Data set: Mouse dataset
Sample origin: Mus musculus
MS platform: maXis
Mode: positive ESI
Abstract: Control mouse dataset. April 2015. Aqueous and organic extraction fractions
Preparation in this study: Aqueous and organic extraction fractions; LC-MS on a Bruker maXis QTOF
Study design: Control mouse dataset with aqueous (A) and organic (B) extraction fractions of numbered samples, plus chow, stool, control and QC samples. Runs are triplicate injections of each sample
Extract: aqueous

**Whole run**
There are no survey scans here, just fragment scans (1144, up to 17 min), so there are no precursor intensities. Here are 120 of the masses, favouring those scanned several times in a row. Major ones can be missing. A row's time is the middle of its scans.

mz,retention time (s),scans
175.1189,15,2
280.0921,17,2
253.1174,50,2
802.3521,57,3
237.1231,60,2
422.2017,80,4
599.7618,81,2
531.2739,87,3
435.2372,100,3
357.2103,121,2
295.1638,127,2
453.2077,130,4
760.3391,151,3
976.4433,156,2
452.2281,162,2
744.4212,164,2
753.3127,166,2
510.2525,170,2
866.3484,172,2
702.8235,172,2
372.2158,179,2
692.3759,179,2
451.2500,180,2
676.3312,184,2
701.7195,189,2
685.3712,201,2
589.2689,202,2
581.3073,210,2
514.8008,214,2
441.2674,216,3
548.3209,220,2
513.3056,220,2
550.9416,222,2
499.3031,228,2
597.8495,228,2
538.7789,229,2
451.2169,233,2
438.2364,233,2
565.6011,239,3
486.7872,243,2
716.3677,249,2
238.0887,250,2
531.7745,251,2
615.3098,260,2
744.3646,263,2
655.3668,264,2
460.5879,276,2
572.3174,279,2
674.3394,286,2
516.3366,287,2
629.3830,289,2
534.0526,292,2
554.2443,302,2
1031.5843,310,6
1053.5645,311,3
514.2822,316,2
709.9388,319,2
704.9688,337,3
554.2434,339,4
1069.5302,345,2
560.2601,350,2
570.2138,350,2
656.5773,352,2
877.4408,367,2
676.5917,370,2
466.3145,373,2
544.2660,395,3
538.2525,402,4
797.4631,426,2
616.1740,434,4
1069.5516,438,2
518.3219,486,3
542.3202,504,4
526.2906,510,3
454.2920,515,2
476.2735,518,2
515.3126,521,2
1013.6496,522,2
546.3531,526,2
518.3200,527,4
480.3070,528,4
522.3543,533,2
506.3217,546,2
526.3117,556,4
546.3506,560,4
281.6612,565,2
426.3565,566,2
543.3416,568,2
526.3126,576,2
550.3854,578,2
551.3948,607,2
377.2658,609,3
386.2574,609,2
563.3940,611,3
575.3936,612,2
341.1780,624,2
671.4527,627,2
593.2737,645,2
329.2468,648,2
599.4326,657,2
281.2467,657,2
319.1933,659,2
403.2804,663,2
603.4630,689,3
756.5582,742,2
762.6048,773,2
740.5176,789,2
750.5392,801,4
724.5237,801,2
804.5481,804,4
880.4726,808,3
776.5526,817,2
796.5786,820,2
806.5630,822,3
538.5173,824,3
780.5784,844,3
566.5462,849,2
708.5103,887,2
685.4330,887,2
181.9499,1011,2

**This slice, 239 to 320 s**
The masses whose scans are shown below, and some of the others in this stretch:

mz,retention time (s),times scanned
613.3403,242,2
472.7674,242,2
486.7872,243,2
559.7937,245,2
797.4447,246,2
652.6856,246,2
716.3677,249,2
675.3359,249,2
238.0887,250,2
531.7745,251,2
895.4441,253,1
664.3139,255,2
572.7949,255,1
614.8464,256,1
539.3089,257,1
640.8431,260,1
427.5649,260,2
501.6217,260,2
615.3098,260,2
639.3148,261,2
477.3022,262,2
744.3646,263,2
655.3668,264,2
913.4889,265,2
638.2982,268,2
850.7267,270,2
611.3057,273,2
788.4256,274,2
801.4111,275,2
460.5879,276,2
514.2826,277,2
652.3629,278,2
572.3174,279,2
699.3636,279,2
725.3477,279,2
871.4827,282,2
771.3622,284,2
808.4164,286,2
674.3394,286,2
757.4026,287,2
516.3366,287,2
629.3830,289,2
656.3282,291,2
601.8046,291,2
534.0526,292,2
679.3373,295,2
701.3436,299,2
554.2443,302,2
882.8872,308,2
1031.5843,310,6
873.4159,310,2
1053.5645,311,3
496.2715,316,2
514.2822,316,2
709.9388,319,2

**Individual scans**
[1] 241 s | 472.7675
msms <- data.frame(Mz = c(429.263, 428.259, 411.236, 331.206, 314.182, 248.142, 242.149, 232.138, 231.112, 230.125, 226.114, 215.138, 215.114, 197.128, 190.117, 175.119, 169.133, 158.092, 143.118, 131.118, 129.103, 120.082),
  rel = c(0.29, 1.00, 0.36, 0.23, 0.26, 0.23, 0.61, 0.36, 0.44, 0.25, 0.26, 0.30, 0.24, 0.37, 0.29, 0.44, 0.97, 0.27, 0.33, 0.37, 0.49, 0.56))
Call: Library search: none. No formula scored well. By mass alone: 143.118 C7H15N2O+.

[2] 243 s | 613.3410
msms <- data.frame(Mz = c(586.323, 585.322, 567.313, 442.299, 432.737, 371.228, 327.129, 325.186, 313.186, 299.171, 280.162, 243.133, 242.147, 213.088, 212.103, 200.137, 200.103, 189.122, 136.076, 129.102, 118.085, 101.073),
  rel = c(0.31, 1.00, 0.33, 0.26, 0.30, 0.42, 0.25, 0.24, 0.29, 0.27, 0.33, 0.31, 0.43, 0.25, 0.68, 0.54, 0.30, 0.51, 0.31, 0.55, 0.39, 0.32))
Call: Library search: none. No formula scored well. By mass alone: 118.085 C5H12NO2+.

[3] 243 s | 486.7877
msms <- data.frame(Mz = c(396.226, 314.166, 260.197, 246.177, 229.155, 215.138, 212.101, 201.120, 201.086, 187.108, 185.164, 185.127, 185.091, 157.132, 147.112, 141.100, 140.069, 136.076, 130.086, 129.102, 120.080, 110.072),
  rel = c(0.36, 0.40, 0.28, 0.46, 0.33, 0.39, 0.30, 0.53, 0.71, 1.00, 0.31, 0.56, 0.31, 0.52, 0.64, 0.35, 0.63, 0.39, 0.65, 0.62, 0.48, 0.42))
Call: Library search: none. No formula scored well.

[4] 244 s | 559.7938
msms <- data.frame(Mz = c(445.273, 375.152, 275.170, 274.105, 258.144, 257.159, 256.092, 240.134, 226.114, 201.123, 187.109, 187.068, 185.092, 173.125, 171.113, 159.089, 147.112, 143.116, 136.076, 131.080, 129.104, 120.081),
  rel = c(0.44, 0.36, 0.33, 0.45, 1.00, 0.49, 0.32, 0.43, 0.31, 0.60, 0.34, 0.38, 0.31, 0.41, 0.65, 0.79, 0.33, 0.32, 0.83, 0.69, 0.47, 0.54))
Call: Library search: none. No formula scored well. By mass alone: 136.076 C8H10NO+, 131.080 C5H11N2O2+.

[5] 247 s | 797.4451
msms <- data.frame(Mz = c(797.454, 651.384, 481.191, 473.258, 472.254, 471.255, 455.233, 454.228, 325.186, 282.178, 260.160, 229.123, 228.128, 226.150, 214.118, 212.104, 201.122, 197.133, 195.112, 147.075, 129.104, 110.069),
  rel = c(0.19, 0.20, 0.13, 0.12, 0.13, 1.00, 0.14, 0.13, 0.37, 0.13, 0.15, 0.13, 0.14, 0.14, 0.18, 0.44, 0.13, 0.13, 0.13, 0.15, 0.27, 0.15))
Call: Ion formula probably C35H61N10O11+. A better scan would help confirm this.
Peak formulas, by exact mass: 195.112: C10H15N2O2+; 197.133: C15H17+; 201.122: C9H17N2O3+; 214.118: C9H16N3O3+; 797.454: C35H61N10O11+ precursor

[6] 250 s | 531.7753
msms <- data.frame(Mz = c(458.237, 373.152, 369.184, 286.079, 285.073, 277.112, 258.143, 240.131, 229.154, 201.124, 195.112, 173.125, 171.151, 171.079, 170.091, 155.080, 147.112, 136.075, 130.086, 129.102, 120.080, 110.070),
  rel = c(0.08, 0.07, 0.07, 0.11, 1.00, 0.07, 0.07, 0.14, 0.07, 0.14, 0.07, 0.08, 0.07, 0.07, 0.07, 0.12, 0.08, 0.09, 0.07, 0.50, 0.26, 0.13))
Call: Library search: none. No formula scored well. By mass alone: 147.112 C6H15N2O2+.

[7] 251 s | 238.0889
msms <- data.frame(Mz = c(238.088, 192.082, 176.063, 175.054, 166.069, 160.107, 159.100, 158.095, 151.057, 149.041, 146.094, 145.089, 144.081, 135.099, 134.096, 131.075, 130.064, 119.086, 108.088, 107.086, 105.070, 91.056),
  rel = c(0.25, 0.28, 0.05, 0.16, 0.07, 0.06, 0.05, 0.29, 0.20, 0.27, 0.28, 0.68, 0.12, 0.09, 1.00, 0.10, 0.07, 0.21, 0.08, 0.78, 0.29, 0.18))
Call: Likely formula C12H15NO2S ([M+H]+, ion C12H16NO2S+). Likely class: Carboxylic acids and derivatives.
Peak formulas, by exact mass: 91.056: C4H11S+; 105.070: C8H9+; 107.086: C8H11+; 119.086: C9H11+; 130.064: C9H8N+; 134.096: C9H12N+; 144.081: C10H10N+; 145.089: C10H11N+•; 149.041: C9H9S+; 151.057: C9H11S+; 158.095: C11H12N+; 166.069: C9H12NS+; 238.088: C12H16NO2S+ precursor
Possible structures for C12H15NO2S [M+H]+ (probability): 2-(3,4-dimethylphenyl)-1,3-thiazolidine-4-carboxylic acid, Cc1ccc(C2NC(C(=O)O)CS2)cc1C (0.16); 2-(3,5-dimethylphenyl)-1,3-thiazolidine-4-carboxylic acid, Cc1cc(C)cc(C2NC(C(=O)O)CS2)c1 (0.16); none of these (0.68)

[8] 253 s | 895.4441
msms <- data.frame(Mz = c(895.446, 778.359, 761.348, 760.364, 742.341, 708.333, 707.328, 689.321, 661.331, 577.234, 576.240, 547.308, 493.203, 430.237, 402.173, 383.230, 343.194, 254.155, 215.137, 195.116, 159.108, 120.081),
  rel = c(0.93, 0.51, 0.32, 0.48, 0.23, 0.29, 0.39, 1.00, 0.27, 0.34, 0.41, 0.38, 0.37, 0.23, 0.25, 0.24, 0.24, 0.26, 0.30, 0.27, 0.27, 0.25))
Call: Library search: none. No formula scored well.

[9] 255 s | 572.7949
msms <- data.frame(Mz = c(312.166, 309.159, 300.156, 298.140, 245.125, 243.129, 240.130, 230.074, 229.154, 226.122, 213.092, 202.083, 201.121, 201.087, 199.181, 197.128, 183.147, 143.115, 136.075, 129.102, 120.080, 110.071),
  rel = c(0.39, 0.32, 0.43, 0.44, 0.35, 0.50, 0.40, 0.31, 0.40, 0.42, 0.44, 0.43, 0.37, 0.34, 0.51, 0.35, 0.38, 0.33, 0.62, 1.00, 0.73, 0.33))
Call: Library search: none. No formula scored well.

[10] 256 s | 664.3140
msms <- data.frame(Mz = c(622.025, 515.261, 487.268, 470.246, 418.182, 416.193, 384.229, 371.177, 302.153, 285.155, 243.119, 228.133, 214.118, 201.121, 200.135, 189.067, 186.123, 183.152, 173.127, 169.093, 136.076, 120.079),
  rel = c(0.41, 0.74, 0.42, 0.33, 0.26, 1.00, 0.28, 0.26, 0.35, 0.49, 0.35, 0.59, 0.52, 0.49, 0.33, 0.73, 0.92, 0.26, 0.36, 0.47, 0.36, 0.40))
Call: Ion formula probably C27H50N7O8S2+.
Peak formulas, by exact mass: 136.076: C8H10NO+; 186.123: C8H16N3O2+; 214.118: C9H16N3O3+; 228.133: C10H18N3O3+; 371.177: C13H31N4O4S2+; 418.182: C18H32N3O4S2+

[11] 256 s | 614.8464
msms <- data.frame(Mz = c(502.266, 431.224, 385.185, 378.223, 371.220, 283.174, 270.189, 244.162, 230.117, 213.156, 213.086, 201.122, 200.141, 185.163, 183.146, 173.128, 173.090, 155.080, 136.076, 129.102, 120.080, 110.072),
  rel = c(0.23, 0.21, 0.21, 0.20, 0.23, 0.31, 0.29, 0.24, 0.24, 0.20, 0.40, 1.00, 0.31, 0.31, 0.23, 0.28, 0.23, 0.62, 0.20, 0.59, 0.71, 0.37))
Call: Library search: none. No formula scored well. By mass alone: 136.076 C8H10NO+.

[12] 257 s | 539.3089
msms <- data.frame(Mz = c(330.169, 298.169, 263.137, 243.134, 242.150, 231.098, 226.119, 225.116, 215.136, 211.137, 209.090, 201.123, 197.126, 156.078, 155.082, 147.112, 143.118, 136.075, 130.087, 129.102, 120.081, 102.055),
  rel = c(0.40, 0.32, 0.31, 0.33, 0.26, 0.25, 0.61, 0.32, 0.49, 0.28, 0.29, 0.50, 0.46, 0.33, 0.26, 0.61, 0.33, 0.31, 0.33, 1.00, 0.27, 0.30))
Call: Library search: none. No formula scored well. By mass alone: 147.112 C6H15N2O2+, 143.118 C7H15N2O+, 130.087 C6H12NO2+, 102.055 C4H8NO2+.

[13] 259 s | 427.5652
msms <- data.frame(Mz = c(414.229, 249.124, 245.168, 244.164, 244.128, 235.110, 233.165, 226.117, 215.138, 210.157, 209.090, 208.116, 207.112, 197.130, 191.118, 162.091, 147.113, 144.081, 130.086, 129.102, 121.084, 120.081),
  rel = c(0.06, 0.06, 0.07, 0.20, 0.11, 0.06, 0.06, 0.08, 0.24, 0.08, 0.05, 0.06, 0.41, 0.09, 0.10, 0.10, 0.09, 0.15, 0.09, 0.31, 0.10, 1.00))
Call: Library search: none. No formula scored well. By mass alone: 144.081 C10H10N+.

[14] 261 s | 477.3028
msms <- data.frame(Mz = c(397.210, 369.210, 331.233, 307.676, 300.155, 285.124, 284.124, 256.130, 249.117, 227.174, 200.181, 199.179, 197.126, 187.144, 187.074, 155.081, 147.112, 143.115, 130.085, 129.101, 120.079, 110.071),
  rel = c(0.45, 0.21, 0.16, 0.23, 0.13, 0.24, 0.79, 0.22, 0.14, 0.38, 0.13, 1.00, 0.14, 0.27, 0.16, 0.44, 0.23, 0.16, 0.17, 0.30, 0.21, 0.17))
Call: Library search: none. No formula scored well. By mass alone: 147.112 C6H15N2O2+.

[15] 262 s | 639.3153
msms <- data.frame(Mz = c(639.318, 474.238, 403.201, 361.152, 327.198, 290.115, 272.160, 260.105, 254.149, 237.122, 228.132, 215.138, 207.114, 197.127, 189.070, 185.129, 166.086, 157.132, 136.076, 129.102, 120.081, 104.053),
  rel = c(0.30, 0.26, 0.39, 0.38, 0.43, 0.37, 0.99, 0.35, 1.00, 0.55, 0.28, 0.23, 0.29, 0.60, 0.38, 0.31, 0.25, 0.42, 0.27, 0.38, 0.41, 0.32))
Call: Likely formula C29H46N6O8S ([M+H]+, ion C29H47N6O8S+). A better scan would help confirm this.
Peak formulas, by exact mass: 104.053: C4H10NS+; 136.076: C8H10NO+; 166.086: C9H12NO2+; 185.129: C9H17N2O2+; 197.127: C10H17N2O2+; 215.138: C10H19N2O3+; 237.122: C12H17N2O3+; 254.149: C12H20N3O3+; 272.160: C12H22N3O4+; 403.201: C17H31N4O5S+; 639.318: C29H47N6O8S+ precursor

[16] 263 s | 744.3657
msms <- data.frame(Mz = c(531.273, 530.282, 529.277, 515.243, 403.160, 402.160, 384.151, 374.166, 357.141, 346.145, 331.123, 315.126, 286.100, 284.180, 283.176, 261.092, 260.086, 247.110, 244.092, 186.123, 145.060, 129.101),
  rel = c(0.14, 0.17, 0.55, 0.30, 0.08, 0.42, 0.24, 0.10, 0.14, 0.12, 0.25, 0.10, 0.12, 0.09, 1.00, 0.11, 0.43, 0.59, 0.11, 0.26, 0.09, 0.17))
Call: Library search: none. No formula scored well. By mass alone: 145.060 C5H9N2O3+.

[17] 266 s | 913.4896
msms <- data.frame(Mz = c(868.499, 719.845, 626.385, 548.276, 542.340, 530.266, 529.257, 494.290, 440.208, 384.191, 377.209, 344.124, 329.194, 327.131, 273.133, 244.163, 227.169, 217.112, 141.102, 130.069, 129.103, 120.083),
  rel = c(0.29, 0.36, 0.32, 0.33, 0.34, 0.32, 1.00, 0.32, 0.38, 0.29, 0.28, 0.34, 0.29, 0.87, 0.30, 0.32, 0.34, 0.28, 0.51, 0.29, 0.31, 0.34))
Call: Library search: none. No formula scored well. By mass alone: 141.102 C7H13N2O+.

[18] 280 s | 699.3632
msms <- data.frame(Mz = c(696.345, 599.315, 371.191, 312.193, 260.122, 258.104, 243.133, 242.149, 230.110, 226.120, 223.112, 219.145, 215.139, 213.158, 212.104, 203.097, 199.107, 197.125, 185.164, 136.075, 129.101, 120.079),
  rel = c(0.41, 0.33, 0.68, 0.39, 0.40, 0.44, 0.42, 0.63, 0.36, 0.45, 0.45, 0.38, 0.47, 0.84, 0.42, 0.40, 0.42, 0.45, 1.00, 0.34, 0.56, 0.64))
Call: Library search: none. No formula scored well.

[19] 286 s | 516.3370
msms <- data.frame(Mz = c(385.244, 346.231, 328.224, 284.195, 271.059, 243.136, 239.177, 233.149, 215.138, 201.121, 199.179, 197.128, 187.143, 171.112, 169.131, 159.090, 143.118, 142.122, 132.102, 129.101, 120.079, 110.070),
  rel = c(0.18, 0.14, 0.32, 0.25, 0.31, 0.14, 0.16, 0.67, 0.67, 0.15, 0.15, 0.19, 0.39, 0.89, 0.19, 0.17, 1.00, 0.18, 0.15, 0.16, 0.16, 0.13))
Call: Likely formula C24H45N5O7 ([M+H]+, ion C24H46N5O7+). Likely class: Carboxylic acids and derivatives.
Peak formulas, by exact mass: 110.070: C5H8N3+; 132.102: C6H14NO2+; 142.122: C8H16NO+; 143.118: C7H15N2O+; 159.090: C10H11N2+; 171.112: C8H15N2O2+; 187.143: C9H19N2O2+; 197.128: C10H17N2O2+; 215.138: C10H19N2O3+; 233.149: C10H21N2O4+; 239.177: C18H23+; 284.195: C14H26N3O3+; 346.231: C16H32N3O5+; 385.244: C18H33N4O5+

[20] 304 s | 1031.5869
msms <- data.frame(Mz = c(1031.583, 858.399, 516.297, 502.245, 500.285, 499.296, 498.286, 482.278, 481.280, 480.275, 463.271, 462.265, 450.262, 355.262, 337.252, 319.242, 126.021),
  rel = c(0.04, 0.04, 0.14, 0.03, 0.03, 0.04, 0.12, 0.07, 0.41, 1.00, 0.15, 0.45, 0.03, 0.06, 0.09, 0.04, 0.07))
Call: Ion formula C52H91N2O14S2+; adduct and structure open. Likely class: Steroids and steroid derivatives.
Peak formulas, by exact mass: 126.021: C2H8NO3S+; 355.262: C24H35O2+; 1031.583: C52H91N2O14S2+ precursor

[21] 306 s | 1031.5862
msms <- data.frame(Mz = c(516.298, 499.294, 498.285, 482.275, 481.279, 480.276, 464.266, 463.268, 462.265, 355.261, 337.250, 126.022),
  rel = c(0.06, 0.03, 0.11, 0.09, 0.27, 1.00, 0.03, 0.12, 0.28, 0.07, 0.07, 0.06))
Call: Ion formula C52H91N2O14S2+; adduct and structure open. Likely class: Steroids and steroid derivatives.
Peak formulas, by exact mass: 126.022: C2H8NO3S+

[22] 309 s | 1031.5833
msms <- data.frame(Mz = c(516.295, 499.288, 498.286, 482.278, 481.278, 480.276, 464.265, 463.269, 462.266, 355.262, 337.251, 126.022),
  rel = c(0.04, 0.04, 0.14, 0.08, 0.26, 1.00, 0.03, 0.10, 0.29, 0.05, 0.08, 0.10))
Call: Ion formula C52H91N2O14S2+; adduct and structure open. Likely class: Steroids and steroid derivatives.
Peak formulas, by exact mass: 126.022: C2H8NO3S+; 355.262: C24H35O2+

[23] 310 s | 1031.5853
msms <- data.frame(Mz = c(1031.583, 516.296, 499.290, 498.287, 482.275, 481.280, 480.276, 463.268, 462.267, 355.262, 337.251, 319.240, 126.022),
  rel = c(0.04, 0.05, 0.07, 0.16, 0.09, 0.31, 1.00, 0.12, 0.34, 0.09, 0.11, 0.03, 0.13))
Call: Ion formula C52H91N2O14S2+; adduct and structure open. Likely class: Steroids and steroid derivatives.
Peak formulas, by exact mass: 126.022: C2H8NO3S+; 355.262: C24H35O2+; 1031.583: C52H91N2O14S2+ precursor

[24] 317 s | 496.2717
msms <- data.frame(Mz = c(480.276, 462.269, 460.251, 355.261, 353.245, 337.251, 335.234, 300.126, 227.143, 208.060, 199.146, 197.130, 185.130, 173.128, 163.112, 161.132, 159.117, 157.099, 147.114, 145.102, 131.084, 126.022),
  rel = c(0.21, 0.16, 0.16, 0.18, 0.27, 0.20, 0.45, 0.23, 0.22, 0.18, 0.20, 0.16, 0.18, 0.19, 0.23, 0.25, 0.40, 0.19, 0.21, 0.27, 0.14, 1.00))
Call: Ion formula C26H42NO6S+; adduct and structure open. Likely class: Steroids and steroid derivatives.
Peak formulas, by exact mass: 126.022: C2H8NO3S+; 131.084: C10H11+; 145.102: C11H13+; 159.117: C12H15+; 161.132: C12H17+; 163.112: C11H15O+; 199.146: C15H19+; 208.060: C10H10NO4+; 227.143: C16H19O+; 300.126: C14H22NO4S+; 335.234: C24H31O+; 337.251: C24H33O+; 353.245: C24H33O2+; 355.261: C24H35O2+; 460.251: C26H38NO4S+

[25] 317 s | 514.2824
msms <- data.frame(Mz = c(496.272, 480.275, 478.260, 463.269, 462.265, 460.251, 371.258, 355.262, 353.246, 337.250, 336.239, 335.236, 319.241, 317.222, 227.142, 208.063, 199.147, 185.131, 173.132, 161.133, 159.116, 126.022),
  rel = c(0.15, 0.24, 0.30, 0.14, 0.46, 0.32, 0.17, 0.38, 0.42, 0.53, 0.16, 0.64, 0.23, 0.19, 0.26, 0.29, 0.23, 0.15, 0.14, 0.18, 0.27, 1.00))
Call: Level 3: related to the [M+H-H2O]+ ion of taurohyocholic acid, CC(CCC(=O)NCCS(=O)(=O)O)C1CCC2C3C(O)C(O)C4CC(O)CCC4(C)C3CCC12C, with +O (+15.9949 Da). (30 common, 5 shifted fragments) Ion formula C26H44NO7S+. The link is tentative.
Peak formulas, by exact mass: 126.022: C2H8NO3S+; 159.116: C12H15+; 161.133: C12H17+; 173.132: C13H17+; 185.131: C14H17+; 199.147: C15H19+; 208.063: C7H14NO4S+; 227.142: C16H19O+; 319.241: C24H31+; 335.236: C24H31O+; 337.250: C24H33O+; 353.246: C24H33O2+; 355.262: C24H35O2+; 478.260: C26H40NO5S+; 496.272: C26H42NO6S+

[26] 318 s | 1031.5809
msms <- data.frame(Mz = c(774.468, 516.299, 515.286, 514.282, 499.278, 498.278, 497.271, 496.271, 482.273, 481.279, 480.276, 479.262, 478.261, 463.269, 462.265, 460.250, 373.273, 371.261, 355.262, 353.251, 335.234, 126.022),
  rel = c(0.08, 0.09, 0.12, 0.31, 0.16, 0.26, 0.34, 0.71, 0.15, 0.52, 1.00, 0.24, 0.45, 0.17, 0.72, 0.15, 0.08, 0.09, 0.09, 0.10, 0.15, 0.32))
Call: Ion formula C52H91N2O14S2+; adduct and structure open. Likely class: Steroids and steroid derivatives.
Peak formulas, by exact mass: 126.022: C2H8NO3S+; 355.262: C24H35O2+; 371.261: C21H39O3S+

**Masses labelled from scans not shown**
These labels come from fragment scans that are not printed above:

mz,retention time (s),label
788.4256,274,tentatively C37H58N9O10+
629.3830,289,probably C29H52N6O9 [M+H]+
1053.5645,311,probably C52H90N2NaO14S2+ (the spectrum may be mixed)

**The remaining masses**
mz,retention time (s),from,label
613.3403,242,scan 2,unassigned
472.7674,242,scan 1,unassigned
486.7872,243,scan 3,unassigned
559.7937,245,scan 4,unassigned
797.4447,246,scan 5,tentatively C35H61N10O11+
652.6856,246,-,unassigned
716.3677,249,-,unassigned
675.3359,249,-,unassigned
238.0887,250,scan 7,probably C12H15NO2S [M+H]+
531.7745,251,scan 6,unassigned
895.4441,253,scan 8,unassigned
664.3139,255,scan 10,tentatively C27H50N7O8S2+
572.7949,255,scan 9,unassigned
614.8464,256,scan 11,unassigned
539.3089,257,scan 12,unassigned
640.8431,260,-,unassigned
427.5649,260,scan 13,unassigned
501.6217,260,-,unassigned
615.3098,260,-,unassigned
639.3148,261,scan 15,probably C29H46N6O8S [M+H]+
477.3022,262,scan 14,unassigned
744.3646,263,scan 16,unassigned
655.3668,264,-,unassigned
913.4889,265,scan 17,unassigned
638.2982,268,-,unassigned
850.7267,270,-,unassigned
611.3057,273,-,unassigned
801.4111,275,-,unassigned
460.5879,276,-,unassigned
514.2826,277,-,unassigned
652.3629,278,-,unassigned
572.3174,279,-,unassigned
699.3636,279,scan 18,unassigned
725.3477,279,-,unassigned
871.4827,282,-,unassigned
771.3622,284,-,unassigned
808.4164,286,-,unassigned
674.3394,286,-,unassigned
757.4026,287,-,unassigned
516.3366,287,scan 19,probably C24H45N5O7 [M+H]+
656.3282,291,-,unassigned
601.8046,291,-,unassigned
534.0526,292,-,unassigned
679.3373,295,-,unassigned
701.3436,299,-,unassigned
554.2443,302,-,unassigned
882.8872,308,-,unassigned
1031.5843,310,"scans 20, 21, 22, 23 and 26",C52H91N2O14S2+
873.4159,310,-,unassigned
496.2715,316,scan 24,C26H42NO6S+
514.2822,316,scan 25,C26H44NO7S+
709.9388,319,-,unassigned